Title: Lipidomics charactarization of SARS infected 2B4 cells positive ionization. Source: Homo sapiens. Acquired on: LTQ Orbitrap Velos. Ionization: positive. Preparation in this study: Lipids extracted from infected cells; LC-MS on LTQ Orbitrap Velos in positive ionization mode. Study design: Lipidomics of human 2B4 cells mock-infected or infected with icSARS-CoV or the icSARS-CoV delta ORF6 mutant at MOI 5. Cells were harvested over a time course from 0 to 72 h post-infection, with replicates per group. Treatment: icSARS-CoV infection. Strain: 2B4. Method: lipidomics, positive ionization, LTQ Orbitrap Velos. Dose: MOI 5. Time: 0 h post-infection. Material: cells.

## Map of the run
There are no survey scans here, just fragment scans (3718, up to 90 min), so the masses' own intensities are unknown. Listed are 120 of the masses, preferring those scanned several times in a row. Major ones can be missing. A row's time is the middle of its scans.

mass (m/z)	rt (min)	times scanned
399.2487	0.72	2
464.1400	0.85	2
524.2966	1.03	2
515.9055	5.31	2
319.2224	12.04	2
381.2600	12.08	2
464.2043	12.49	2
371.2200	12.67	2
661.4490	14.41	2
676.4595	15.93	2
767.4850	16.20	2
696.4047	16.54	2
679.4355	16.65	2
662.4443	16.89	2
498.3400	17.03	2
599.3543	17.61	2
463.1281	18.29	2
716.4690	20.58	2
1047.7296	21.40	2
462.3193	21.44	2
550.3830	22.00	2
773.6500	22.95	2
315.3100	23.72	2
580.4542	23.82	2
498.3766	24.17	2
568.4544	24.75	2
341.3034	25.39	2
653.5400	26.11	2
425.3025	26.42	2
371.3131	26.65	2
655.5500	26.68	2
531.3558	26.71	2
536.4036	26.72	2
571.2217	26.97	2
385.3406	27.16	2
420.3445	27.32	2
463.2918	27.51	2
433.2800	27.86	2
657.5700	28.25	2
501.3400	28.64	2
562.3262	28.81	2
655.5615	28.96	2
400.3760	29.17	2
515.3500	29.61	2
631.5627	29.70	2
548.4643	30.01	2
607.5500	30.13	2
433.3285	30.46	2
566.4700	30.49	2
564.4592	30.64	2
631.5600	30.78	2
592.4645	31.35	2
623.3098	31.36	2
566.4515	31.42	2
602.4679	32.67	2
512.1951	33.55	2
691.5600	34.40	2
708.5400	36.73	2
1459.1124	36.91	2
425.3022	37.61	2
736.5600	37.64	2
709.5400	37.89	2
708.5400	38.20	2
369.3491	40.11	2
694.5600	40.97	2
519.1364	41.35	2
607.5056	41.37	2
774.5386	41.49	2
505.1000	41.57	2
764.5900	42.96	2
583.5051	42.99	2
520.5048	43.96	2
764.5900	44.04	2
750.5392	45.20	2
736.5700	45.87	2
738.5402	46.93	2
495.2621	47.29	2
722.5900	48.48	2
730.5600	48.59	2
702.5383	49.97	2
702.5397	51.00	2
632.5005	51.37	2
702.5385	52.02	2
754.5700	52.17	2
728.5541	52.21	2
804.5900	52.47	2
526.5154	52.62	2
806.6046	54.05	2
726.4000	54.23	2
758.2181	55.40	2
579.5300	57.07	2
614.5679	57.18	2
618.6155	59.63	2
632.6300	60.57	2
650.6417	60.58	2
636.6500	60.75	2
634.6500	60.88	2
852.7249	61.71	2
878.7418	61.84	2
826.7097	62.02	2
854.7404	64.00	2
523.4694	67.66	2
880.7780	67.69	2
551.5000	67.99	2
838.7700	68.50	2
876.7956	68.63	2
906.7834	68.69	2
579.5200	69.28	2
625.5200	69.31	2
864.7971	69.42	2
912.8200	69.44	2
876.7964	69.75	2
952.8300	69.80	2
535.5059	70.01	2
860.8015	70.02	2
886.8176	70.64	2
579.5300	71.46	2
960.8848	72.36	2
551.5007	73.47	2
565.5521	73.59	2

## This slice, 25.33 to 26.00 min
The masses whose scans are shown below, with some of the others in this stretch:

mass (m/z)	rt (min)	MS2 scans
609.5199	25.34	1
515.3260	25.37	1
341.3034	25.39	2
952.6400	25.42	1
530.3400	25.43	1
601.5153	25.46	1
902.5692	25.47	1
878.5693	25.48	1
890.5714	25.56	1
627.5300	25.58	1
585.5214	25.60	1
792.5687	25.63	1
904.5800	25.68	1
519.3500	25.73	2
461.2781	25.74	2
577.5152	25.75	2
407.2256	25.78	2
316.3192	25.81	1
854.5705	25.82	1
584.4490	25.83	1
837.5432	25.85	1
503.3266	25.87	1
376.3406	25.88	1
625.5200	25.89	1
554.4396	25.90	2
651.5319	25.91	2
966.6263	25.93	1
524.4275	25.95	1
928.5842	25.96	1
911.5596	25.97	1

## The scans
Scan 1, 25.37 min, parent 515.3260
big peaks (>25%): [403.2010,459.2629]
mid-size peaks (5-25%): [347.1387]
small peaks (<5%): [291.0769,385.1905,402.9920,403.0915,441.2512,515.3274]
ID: Likely formula C31H47O4P ([M+H]+, ion C31H48O4P+). Estimated probability 0.85.
Annotated peaks:
  347.1387 C19H24O4P+ (loss of C12H24)
  403.2010 C23H32O4P+ (loss of C8H16)
  459.2629 C27H40O4P+ (loss of C4H8)
  515.3274 precursor

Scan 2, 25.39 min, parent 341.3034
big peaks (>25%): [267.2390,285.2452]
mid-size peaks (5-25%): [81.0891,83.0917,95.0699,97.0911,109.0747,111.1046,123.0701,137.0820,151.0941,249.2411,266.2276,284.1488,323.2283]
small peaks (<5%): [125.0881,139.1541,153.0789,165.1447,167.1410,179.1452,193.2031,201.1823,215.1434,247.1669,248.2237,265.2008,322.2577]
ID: Ion formula probably C21H41O3+. A better scan would help confirm this.

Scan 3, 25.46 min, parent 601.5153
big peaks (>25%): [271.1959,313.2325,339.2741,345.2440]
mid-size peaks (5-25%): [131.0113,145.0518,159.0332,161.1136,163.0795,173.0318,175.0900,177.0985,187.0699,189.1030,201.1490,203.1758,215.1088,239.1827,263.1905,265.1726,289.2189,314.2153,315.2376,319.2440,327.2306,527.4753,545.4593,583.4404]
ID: Ion formula probably C39H69O4+. A better scan would help confirm this. Much of the strong signal is not assigned to this ion.

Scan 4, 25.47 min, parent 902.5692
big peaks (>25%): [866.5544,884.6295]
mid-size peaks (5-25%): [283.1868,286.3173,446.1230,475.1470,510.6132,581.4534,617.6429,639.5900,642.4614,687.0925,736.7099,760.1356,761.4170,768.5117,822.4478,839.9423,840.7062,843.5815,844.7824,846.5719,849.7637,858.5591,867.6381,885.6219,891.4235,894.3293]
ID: Ion formula probably C47H85NO13P+. A better scan would help confirm this. Much of the strong signal is not assigned to this ion.

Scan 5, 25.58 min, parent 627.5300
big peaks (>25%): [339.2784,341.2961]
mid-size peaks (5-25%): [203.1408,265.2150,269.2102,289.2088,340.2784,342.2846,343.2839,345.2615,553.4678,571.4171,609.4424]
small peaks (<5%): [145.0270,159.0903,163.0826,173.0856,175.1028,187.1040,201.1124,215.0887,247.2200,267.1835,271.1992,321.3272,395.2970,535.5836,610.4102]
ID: The ion is C41H71O4+. A better scan would help confirm this. Much of the strong signal is not assigned to this ion.

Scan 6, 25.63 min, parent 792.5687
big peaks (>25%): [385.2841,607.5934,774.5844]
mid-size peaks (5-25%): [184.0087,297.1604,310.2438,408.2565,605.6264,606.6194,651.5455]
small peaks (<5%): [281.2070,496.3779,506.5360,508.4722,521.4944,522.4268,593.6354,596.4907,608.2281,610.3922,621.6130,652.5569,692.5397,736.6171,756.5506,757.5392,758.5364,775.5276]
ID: Ion formula probably C42H83NO10P+. Estimated probability 0.56.
Annotated peaks:
  297.1604 C16H26O3P+
  385.2841 C22H42O3P+
  651.5455 C40H76O4P+ (loss of C2H7NO6)

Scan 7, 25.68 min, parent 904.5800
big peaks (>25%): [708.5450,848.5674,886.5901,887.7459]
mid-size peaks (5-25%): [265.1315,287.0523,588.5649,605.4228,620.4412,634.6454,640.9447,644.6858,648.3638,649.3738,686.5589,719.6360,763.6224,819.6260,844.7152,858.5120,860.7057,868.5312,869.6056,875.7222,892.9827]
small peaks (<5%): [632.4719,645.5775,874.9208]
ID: Ion formula probably C47H85NO13P+. The selected precursor is its M+2 isotope peak.

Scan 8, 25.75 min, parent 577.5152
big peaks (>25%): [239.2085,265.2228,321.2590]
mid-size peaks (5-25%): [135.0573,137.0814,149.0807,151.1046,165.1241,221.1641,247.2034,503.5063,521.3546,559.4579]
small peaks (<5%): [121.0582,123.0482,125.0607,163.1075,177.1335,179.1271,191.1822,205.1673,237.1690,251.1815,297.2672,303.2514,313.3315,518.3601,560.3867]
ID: The ion is C37H69O4+. A better scan would help confirm this.

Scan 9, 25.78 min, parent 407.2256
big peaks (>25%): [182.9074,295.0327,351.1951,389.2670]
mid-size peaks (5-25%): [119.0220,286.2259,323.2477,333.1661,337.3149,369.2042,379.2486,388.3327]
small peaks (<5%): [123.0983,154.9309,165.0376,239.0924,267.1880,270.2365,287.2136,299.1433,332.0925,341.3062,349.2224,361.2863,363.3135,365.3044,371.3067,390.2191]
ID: Ion formula probably C20H39O4S2+. A better scan would help confirm this. Much of the strong signal is not assigned to this ion.

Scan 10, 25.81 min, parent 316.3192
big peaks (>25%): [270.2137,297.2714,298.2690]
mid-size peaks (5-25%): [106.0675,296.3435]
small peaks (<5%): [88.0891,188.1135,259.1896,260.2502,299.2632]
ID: The ion is C19H42NO2+. A better scan would help confirm this.

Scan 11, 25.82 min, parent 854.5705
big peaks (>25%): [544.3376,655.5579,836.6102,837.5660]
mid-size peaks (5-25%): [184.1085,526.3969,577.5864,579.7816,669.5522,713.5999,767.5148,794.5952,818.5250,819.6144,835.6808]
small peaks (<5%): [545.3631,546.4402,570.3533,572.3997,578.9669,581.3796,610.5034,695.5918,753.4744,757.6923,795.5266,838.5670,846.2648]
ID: Ion formula probably C43H85NO13P+. A better scan would help confirm this.

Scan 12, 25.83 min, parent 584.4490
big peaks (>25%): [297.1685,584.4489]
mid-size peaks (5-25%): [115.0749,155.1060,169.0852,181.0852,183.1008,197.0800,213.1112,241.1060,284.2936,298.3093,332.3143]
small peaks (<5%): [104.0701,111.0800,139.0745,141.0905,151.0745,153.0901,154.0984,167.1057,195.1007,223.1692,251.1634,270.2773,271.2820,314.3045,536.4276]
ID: Ion formula probably C33H62NO7+. Estimated probability 0.89.
Annotated peaks:
  115.0749 C6H11O2+
  155.1060 C9H15O2+
  169.0852 C9H13O3+
  181.0852 C10H13O3+
  183.1008 C10H15O3+
  197.0800 C10H13O4+
  213.1112 C11H17O4+
  241.1060 C12H17O5+
  251.1634 C15H23O3+
  284.2936 C18H38NO+
  297.1685 C16H25O5+
  298.3093 C19H40NO+
  332.3143 C19H42NO3+
  584.4489 precursor

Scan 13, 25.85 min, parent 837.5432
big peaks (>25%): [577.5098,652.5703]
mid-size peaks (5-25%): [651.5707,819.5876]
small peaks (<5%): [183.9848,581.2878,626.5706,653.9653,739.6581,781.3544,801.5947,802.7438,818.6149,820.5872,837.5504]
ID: Ion formula probably C43H82O13P+. This ion alone may not settle the call.

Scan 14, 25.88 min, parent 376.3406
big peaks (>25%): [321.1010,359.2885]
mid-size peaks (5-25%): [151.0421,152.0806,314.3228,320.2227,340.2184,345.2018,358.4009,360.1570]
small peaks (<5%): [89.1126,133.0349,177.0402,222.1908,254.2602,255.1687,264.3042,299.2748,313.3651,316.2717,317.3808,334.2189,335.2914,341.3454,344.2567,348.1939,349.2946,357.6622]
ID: Ion formula probably C21H46NO4+. A better scan would help confirm this. Much of the strong signal is not assigned to this ion.

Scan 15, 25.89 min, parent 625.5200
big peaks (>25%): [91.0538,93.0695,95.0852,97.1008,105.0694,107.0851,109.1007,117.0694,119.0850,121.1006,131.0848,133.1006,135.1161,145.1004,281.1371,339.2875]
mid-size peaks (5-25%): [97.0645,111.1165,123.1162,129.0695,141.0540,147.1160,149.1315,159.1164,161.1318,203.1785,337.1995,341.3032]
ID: Small ions: 161.1318 C12H17+, 159.1164 C12H15+, 149.1315 C11H17+, 147.1160 C11H15+, 145.1004 C11H13+, 141.0540 C7H9O3+, 135.1161 C10H15+, 133.1006 C10H13+, 131.0848 C10H11+, 129.0695 C10H9+, 123.1162 C9H15+, 121.1006 C9H13+, 119.0850 C9H11+, 117.0694 C9H9+, 111.1165 C8H15+, 109.1007 C8H13+, 107.0851 C8H11+, 105.0694 C8H9+, 97.1008 C7H13+, 97.0645 C6H9O+, 95.0852 C7H11+, 93.0695 C7H9+, 91.0538 C7H7+. Possible markers: 91.0538 (benzyl or tropylium). No confident formula. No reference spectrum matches.

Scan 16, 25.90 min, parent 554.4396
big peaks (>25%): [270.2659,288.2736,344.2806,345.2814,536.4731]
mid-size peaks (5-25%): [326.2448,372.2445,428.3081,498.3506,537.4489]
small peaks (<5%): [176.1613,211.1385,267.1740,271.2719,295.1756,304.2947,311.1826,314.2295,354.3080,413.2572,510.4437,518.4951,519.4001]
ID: Ion formula probably C32H60NO6+. A better scan would help confirm this.

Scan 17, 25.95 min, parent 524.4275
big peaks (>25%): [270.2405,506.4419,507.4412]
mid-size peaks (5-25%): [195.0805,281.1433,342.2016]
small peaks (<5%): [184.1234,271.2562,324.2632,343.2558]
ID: The ion is C31H58NO5+. A better scan would help confirm this.

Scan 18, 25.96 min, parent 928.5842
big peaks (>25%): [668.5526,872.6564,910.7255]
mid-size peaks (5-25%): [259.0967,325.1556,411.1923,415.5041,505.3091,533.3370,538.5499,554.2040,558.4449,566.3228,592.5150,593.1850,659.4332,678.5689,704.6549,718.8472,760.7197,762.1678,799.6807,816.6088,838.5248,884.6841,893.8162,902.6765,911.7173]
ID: Ion formula probably C49H87NO13P+. A better scan would help confirm this. Much of the strong signal is not assigned to this ion.

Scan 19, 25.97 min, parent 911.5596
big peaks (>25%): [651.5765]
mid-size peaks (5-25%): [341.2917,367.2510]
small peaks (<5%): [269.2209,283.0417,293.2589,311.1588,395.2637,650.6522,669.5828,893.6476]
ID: Ion formula probably C49H84O13P+. A better scan would help confirm this.

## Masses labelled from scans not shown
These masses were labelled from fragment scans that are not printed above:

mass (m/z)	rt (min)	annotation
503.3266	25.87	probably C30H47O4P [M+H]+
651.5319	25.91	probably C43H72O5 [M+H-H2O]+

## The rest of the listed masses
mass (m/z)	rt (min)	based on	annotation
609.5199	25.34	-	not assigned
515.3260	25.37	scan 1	probably C31H47O4P [M+H]+
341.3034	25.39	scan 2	tentatively C21H41O3+
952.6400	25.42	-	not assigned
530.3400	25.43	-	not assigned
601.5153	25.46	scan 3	tentatively C39H69O4+ (the spectrum may be mixed)
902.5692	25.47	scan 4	tentatively C47H85NO13P+ (the spectrum may be mixed)
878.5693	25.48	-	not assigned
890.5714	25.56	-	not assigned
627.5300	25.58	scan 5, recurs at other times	probably C41H71O4+ (the spectrum may be mixed) (perhaps background, or a peak's tail)
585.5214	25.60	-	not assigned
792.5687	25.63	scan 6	tentatively C42H83NO10P+
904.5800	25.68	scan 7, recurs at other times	perhaps an isotope peak of C47H85NO13P+ (perhaps background, or a peak's tail)
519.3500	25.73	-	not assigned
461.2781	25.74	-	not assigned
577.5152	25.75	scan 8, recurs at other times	probably C37H69O4+ (perhaps background, or a peak's tail)
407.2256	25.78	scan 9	tentatively C20H39O4S2+ (the spectrum may be mixed)
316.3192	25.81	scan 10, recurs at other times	probably C19H42NO2+ (perhaps background, or a peak's tail)
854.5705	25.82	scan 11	tentatively C43H85NO13P+
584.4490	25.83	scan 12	tentatively C33H62NO7+
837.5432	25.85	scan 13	tentatively C43H82O13P+
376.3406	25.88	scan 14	tentatively C21H46NO4+ (the spectrum may be mixed)
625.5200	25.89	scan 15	not assigned
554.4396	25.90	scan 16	tentatively C32H60NO6+
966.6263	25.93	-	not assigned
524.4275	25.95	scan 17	probably C31H58NO5+
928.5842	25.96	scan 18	tentatively C49H87NO13P+ (the spectrum may be mixed)
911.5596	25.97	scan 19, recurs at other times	tentatively C49H84O13P+ (perhaps background, or a peak's tail)